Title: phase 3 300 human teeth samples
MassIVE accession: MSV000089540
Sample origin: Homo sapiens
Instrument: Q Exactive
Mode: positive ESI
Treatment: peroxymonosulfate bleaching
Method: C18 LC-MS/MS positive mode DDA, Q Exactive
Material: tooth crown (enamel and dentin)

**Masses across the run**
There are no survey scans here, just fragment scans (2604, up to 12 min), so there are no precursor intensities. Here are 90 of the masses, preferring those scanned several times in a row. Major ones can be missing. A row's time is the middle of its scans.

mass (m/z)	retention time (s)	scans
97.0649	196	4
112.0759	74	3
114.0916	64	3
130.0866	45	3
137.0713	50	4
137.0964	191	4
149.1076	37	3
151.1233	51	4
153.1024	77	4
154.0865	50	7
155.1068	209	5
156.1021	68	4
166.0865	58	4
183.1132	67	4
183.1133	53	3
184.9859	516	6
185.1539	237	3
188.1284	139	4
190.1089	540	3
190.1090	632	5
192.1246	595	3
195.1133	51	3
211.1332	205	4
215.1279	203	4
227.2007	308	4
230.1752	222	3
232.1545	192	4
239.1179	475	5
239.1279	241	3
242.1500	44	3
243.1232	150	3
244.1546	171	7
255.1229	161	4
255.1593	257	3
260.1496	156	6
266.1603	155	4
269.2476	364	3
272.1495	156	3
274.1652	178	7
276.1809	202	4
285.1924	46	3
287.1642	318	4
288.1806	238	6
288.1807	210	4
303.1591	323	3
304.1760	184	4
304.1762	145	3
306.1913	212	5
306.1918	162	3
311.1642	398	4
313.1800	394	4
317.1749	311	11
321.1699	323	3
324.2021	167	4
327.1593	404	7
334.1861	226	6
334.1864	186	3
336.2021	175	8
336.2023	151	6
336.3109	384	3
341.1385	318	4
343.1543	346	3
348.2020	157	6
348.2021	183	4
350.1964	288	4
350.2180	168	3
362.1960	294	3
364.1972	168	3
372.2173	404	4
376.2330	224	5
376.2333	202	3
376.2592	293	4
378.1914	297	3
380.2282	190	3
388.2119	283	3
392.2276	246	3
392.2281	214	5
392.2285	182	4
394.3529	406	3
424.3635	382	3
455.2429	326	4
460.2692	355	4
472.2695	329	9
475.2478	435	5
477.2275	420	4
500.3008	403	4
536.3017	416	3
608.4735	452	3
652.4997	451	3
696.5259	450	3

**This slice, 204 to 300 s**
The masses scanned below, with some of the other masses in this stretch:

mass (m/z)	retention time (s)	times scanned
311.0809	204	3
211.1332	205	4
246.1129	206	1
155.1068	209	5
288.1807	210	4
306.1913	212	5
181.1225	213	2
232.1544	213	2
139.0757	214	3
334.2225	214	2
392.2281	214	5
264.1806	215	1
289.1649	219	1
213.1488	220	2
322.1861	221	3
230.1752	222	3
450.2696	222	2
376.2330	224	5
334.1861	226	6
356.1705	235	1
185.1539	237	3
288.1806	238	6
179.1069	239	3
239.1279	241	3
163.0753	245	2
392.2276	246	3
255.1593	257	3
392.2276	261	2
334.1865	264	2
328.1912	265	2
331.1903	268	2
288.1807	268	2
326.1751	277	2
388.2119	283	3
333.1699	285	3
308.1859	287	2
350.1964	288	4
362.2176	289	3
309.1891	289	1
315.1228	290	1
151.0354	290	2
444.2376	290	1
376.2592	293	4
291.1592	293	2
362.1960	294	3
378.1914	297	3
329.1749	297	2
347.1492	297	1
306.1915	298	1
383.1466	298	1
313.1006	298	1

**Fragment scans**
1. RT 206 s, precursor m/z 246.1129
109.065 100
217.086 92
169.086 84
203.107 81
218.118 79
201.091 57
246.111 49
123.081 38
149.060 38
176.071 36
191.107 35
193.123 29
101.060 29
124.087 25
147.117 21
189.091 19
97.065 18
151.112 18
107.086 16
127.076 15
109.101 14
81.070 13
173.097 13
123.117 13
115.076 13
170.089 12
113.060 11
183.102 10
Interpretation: The ion is C14H16NO3+. (p = 0.99).
Fragment ions:
- 81.070 C6H9+
- 97.065 C6H9O+
- 101.060 C5H9O2+
- 107.086 C8H11+
- 109.065 C7H9O+
- 109.101 C8H13+
- 113.060 C6H9O2+
- 115.076 C6H11O2+
- 127.076 C7H11O2+
- 147.117 C11H15+ (C3HNO3 lost)
- 149.060 C9H9O2+ (C5H7NO lost)
- 169.086 C9H13O3+ (C5H3N lost)
- 173.097 C12H13O+ (C2H3NO2 lost)
- 176.071 C10H10NO2+ (C4H6O lost)
- 189.091 C12H13O2+ (C2H3NO lost)
- 191.107 C12H15O2+ (C2HNO lost)
- 201.091 C13H13O2+ (CH3NO lost)
- 203.107 C13H15O2+ (HNCO lost)
- 217.086 C13H13O3+ (CH3N lost)
- 218.118 C13H16NO2+ (CO lost)
- 246.111 C14H16NO3+ precursor

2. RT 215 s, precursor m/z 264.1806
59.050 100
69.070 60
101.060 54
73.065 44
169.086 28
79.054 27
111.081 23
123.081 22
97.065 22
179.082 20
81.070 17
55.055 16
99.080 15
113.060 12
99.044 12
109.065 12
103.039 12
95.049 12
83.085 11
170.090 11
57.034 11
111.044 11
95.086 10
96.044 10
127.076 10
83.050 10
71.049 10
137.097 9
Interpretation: C12H26NO5+; most likely C12H22O5 as [M+NH4]+. No structure assigned. (p = 0.95).
Fragment ions:
- 55.055 C4H7+
- 57.034 C3H5O+
- 59.050 C3H7O+
- 69.070 C5H9+
- 71.049 C4H7O+
- 73.065 C4H9O+
- 79.054 C6H7+
- 81.070 C6H9+
- 83.050 C5H7O+
- 83.085 C6H11+
- 95.049 C6H7O+
- 95.086 C7H11+
- 97.065 C6H9O+
- 99.044 C5H7O2+
- 99.080 C6H11O+
- 101.060 C5H9O2+
- 103.039 C4H7O3+
- 109.065 C7H9O+
- 111.044 C6H7O2+
- 111.081 C7H11O+
- 113.060 C6H9O2+
- 127.076 C7H11O2+
- 137.097 C9H13O+
- 169.086 C9H13O3+

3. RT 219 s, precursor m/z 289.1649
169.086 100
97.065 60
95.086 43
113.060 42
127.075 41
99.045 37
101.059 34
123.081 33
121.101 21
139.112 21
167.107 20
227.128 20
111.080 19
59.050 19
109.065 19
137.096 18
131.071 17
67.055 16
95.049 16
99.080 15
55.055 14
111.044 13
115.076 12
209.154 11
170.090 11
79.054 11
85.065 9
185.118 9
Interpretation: The ion is C14H25O6+. (p = 0.91).
Fragment ions:
- 55.055 C4H7+
- 59.050 C3H7O+
- 67.055 C5H7+
- 79.054 C6H7+
- 85.065 C5H9O+
- 95.049 C6H7O+
- 95.086 C7H11+
- 97.065 C6H9O+
- 99.045 C5H7O2+
- 99.080 C6H11O+
- 101.059 C5H9O2+
- 109.065 C7H9O+
- 111.044 C6H7O2+
- 111.080 C7H11O+
- 113.060 C6H9O2+
- 115.076 C6H11O2+
- 121.101 C9H13+
- 127.075 C7H11O2+
- 131.071 C6H11O3+
- 137.096 C9H13O+
- 139.112 C9H15O+
- 167.107 C10H15O2+
- 169.086 C9H13O3+
- 185.118 C10H17O3+
- 209.154 C13H21O2+ (CH4O4 lost)
- 227.128 C12H19O4+ (C2H6O2 lost)

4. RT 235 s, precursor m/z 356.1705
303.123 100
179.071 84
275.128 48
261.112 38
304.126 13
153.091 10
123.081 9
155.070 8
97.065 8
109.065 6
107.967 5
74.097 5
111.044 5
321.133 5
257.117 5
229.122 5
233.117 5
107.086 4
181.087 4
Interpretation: C17H26NO7+; most likely C17H22O7 as [M+NH4]+. No structure assigned. (p = 0.95).
Fragment ions:
- 97.065 C6H9O+
- 107.086 C8H11+
- 109.065 C7H9O+
- 111.044 C6H7O2+
- 153.091 C9H13O2+
- 155.070 C8H11O3+
- 179.071 C10H11O3+
- 233.117 C14H17O3+
- 257.117 C16H17O3+
- 261.112 C15H17O4+
- 275.128 C16H19O4+
- 303.123 C17H19O5+ (2 H2O + NH3 lost)
- 321.133 C17H21O6+ (H2O + NH3 lost)

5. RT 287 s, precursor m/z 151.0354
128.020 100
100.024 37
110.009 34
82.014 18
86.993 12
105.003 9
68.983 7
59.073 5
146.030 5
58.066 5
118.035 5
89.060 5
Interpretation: Likely magnesium adduct ion: MgC5H7N2O2+. (p = 0.79)

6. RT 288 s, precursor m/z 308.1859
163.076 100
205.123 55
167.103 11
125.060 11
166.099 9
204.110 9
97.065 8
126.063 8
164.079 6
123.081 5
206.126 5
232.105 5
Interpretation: C17H26NO4+; most likely C17H22O4 as [M+NH4]+. No structure assigned. (p = 0.74).
Fragment ions:
- 97.065 C6H9O+
- 125.060 C7H9O2+
- 163.076 C10H11O2+
- 205.123 C13H17O2+

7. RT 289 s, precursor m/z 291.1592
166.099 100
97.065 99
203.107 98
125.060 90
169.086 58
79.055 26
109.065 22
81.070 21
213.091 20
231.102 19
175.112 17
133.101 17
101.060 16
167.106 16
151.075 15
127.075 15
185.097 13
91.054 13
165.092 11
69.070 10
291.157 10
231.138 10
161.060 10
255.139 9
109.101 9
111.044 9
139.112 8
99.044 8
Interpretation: C17H23O4+; most likely C17H22O4 as [M+H]+. No structure assigned. (p = 0.89).
Fragment ions:
- 69.070 C5H9+
- 79.055 C6H7+
- 81.070 C6H9+
- 91.054 C7H7+
- 97.065 C6H9O+
- 99.044 C5H7O2+
- 101.060 C5H9O2+
- 109.065 C7H9O+
- 109.101 C8H13+
- 111.044 C6H7O2+
- 125.060 C7H9O2+
- 127.075 C7H11O2+
- 133.101 C10H13+
- 139.112 C9H15O+
- 151.075 C9H11O2+
- 161.060 C10H9O2+
- 165.092 C10H13O2+
- 166.099 C10H14O2+•
- 167.106 C10H15O2+
- 169.086 C9H13O3+
- 175.112 C12H15O+
- 185.097 C13H13O+
- 203.107 C13H15O2+ (C4H8O2 lost)
- 213.091 C14H13O2+
- 231.102 C14H15O3+ (C3H8O lost)
- 231.138 C15H19O2+ (C2H4O2 lost)
- 255.139 C17H19O2+ (2 H2O lost)
- 291.157 C17H23O4+ precursor

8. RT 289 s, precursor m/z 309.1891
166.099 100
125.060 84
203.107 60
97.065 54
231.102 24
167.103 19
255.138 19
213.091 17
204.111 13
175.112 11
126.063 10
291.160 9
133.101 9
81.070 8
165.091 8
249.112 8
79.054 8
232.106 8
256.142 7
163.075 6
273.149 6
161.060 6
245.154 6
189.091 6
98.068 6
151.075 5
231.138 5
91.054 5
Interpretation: Best ion formula, uncertain: C17H26NO4+. The selected precursor is its M+1 isotope peak. (p = 0.78)

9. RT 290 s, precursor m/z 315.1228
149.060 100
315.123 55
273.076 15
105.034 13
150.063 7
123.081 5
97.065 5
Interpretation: [M+H]+ of C18H18O5, probably Diethylene glycol dibenzoate, O=C(OCCOCCOC(=O)c1ccccc1)c1ccccc1. (p = 0.82).
Ranked candidates for C18H18O5 [M+H]+:
- Diethylene glycol dibenzoate, O=C(OCCOCCOC(=O)c1ccccc1)c1ccccc1 82%
- not listed 18%
Fragment ions:
- 97.065 C6H9O+
- 105.034 C7H5O+ benzoyl
- 149.060 C9H9O2+
- 273.076 C15H13O5+ (C3H6 lost)
- 315.123 C18H19O5+ precursor

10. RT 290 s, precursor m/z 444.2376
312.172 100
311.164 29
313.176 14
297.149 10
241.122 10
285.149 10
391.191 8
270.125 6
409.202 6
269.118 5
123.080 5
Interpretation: C25H34NO6+; most likely C25H30O6 as [M+NH4]+. No structure assigned. (p = 0.81).
Fragment ions:
- 269.118 C17H17O3+
- 285.149 C18H21O3+
- 297.149 C19H21O3+
- 311.164 C20H23O3+
- 312.172 C20H24O3+•
- 391.191 C25H27O4+ (2 H2O + NH3 lost)
- 409.202 C25H29O5+ (H2O + NH3 lost)

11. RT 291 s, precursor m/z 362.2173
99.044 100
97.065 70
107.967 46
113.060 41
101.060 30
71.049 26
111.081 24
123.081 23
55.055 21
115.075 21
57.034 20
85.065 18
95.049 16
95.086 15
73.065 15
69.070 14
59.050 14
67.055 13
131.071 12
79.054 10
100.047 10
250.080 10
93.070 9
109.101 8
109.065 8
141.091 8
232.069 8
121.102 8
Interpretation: Best ion formula, uncertain: C17H32NO7+. (p = 0.67).
Fragment ions:
- 55.055 C4H7+
- 57.034 C3H5O+
- 59.050 C3H7O+
- 67.055 C5H7+
- 69.070 C5H9+
- 71.049 C4H7O+
- 73.065 C4H9O+
- 79.054 C6H7+
- 85.065 C5H9O+
- 93.070 C7H9+
- 95.049 C6H7O+
- 95.086 C7H11+
- 97.065 C6H9O+
- 99.044 C5H7O2+
- 101.060 C5H9O2+
- 109.065 C7H9O+
- 109.101 C8H13+
- 111.081 C7H11O+
- 113.060 C6H9O2+
- 115.075 C6H11O2+
- 121.102 C9H13+
- 131.071 C6H11O3+
- 141.091 C8H13O2+

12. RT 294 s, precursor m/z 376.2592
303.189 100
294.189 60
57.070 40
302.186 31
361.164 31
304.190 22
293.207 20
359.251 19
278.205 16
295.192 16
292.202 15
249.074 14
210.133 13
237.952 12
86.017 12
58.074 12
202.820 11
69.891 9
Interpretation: The ion is C21H34N3O3+. A better scan would help confirm this. Much of the strong signal is not assigned to this ion.

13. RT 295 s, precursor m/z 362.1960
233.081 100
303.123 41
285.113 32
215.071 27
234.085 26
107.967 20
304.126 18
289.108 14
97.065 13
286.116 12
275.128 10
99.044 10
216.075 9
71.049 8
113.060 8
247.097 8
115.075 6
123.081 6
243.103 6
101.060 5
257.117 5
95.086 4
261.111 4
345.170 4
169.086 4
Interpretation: Best ion formula, uncertain: C20H28NO5+. (p = 0.71).
Fragment ions:
- 71.049 C4H7O+
- 95.086 C7H11+
- 97.065 C6H9O+
- 99.044 C5H7O2+
- 101.060 C5H9O2+
- 113.060 C6H9O2+
- 115.075 C6H11O2+
- 169.086 C9H13O3+
- 215.071 C13H11O3+
- 233.081 C13H13O4+
- 243.103 C15H15O3+
- 247.097 C14H15O4+
- 257.117 C16H17O3+
- 275.128 C16H19O4+ (C4H9NO lost)
- 285.113 C17H17O4+
- 289.108 C16H17O5+ (C4H11N lost)
- 303.123 C17H19O5+ (C3H9N lost)
- 345.170 C20H25O5+ (NH3 lost)

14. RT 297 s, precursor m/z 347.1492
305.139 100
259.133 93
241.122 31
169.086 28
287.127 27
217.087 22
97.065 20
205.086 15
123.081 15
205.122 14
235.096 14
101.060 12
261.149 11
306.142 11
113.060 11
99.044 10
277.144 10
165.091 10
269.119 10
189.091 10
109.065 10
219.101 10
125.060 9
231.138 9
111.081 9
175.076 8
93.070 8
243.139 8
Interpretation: Tentatively C=C(C)C1(O)OC2CC3(C)OC(=CC3=O)C(C)=CC3OC(=O)C1(C)C32 or a related isomer (C19H22O6, [M+H]+). (p = 0.52).
Fragment ions:
- 93.070 C7H9+
- 97.065 C6H9O+
- 99.044 C5H7O2+
- 101.060 C5H9O2+
- 109.065 C7H9O+
- 111.081 C7H11O+
- 113.060 C6H9O2+
- 125.060 C7H9O2+
- 165.091 C10H13O2+
- 169.086 C9H13O3+
- 175.076 C11H11O2+
- 189.091 C12H13O2+
- 205.086 C12H13O3+
- 205.122 C13H17O2+
- 217.087 C13H13O3+
- 219.101 C13H15O3+
- 231.138 C15H19O2+
- 235.096 C13H15O4+
- 241.122 C16H17O2+
- 243.139 C16H19O2+
- 259.133 C16H19O3+ (C3H4O3 lost)
- 261.149 C16H21O3+ (C3H2O3 lost)
- 269.119 C17H17O3+ (C2H6O3 lost)
- 277.144 C16H21O4+ (C3H2O2 lost)
- 287.127 C17H19O4+ (C2H4O2 lost)
- 305.139 C17H21O5+ (C2H2O lost)

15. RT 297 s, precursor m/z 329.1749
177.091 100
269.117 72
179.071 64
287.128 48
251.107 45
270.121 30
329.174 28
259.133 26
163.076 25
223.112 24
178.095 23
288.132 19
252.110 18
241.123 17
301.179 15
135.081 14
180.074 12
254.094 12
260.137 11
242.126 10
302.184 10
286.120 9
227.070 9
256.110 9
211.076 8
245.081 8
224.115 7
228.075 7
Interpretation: C20H25O4+; most likely C20H24O4 as [M+H]+. No structure assigned. (p = 0.82).
Fragment ions:
- 135.081 C9H11O+
- 163.076 C10H11O2+
- 177.091 C11H13O2+
- 179.071 C10H11O3+
- 211.076 C14H11O2+
- 223.112 C16H15O+
- 227.070 C14H11O3+
- 241.123 C16H17O2+ (C4H8O2 lost)
- 245.081 C14H13O4+ (C6H12 lost)
- 251.107 C17H15O2+
- 254.094 C16H14O3+•
- 259.133 C16H19O3+ (C4H6O lost)
- 269.117 C17H17O3+ (C3H8O lost)
- 287.128 C17H19O4+ (C3H6 lost)
- 301.179 C19H25O3+ (CO lost)
- 329.174 C20H25O4+ precursor

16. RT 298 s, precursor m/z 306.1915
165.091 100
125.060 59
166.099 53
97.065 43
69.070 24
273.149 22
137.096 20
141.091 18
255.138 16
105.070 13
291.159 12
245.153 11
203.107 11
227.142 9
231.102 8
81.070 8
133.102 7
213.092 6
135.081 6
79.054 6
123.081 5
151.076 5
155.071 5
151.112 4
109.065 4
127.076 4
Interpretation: C14H28NO6+; most likely C14H24O6 as [M+NH4]+. No structure assigned. A better scan would help confirm this. (p = 0.77).
Fragment ions:
- 69.070 C5H9+
- 79.054 C6H7+
- 81.070 C6H9+
- 97.065 C6H9O+
- 105.070 C8H9+
- 109.065 C7H9O+
- 125.060 C7H9O2+
- 127.076 C7H11O2+
- 133.102 C10H13+
- 135.081 C9H11O+
- 137.096 C9H13O+
- 141.091 C8H13O2+
- 151.076 C9H11O2+
- 151.112 C10H15O+
- 155.071 C8H11O3+
- 165.091 C10H13O2+
- 166.099 C10H14O2+•
- 203.107 C13H15O2+

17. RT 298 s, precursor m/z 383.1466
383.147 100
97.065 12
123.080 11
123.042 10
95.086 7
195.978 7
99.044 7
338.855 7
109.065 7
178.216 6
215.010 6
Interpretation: Best ion formula, uncertain: C20H24NaO6+. (p = 0.59).
Fragment ions:
- 95.086 C7H11+
- 97.065 C6H9O+
- 99.044 C5H7O2+
- 109.065 C7H9O+
- 123.042 C5H8NaO2+
- 383.147 C20H24NaO6+ precursor

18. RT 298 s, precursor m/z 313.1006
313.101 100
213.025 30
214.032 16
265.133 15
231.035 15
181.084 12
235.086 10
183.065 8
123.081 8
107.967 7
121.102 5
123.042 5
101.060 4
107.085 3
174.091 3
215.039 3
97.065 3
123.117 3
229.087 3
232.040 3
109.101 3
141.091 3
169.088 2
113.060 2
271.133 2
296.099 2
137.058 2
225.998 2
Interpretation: Tentative formulas, best first: C17H17N2O2S+ 0.54. The first would be C17H16N2O2S as [M+H]+. If C17H17N2O2S+: assigned ions: 265.133 C17H17N2O+, 235.086 C15H11N2O+, 214.032 C12H8NOS+, 121.102 C9H13+, 113.060 C6H9O2+, 107.085 C8H11+, 101.060 C5H9O2+, 97.065 C6H9O+. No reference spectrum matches.

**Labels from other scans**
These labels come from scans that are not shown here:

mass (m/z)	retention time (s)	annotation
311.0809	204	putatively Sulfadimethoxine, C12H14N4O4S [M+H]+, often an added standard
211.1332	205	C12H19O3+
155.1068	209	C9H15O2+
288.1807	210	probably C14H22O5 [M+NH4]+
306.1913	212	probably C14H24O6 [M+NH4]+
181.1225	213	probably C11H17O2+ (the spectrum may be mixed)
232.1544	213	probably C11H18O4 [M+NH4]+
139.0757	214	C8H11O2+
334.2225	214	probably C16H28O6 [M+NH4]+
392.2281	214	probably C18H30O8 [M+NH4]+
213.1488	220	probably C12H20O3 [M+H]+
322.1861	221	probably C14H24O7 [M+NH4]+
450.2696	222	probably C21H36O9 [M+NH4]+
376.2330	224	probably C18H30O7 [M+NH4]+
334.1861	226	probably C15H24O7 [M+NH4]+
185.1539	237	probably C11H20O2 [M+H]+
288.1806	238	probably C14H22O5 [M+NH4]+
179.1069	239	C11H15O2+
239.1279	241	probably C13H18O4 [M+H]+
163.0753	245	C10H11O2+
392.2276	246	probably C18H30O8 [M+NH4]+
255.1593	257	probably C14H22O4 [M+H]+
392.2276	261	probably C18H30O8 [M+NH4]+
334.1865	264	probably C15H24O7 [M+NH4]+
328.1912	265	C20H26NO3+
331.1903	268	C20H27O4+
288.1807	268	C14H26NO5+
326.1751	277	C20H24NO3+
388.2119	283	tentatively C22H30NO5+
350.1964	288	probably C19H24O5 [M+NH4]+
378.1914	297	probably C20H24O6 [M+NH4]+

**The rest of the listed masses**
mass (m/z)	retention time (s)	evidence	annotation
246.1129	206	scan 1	C14H16NO3+
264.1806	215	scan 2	probably C12H22O5 [M+NH4]+
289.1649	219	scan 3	C14H25O6+
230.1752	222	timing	probably [M+NH4]+ of the molecule that gives 213.1488 (C12H20O3)
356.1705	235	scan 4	probably C17H22O7 [M+NH4]+
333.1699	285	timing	probably [M+H]+ of the molecule that gives 350.1964 (C19H24O5)
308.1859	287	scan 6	probably C17H22O4 [M+NH4]+
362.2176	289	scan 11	tentatively C17H32NO7+
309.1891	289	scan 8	perhaps an isotope peak of C17H26NO4+
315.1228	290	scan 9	likely Diethylene glycol dibenzoate, C18H18O5 [M+H]+, usually a lab contaminant
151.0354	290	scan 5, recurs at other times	probably a magnesium adduct ion (perhaps background, or a peak's tail)
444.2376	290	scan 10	probably C25H30O6 [M+NH4]+
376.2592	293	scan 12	probably C21H34N3O3+ (the spectrum may be mixed)
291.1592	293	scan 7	probably C17H22O4 [M+H]+
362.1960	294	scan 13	tentatively C20H28NO5+
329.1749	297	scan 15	probably C20H24O4 [M+H]+
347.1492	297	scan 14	tentatively C=C(C)C1(O)OC2CC3(C)OC(=CC3=O)C(C)=CC3OC(=O)C1(C)C32 or an isomer, C19H22O6 [M+H]+
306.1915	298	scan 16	probably C14H24O6 [M+NH4]+
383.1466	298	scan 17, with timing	probably [M+Na]+ of the molecule that gives 378.1914 (C20H24O6)
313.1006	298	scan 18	unlabelled

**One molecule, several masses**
- At 220 s, 2 masses probably come from one molecule, C12H20O3: 213.1488 [M+H]+ and 230.1752 [M+NH4]+.
- At 288 s, 2 masses probably come from one molecule, C19H24O5: 350.1964 [M+NH4]+ and 333.1699 [M+H]+.
- At 297 s, 2 masses probably come from one molecule, C20H24O6: 378.1914 [M+NH4]+ and 383.1466 [M+Na]+.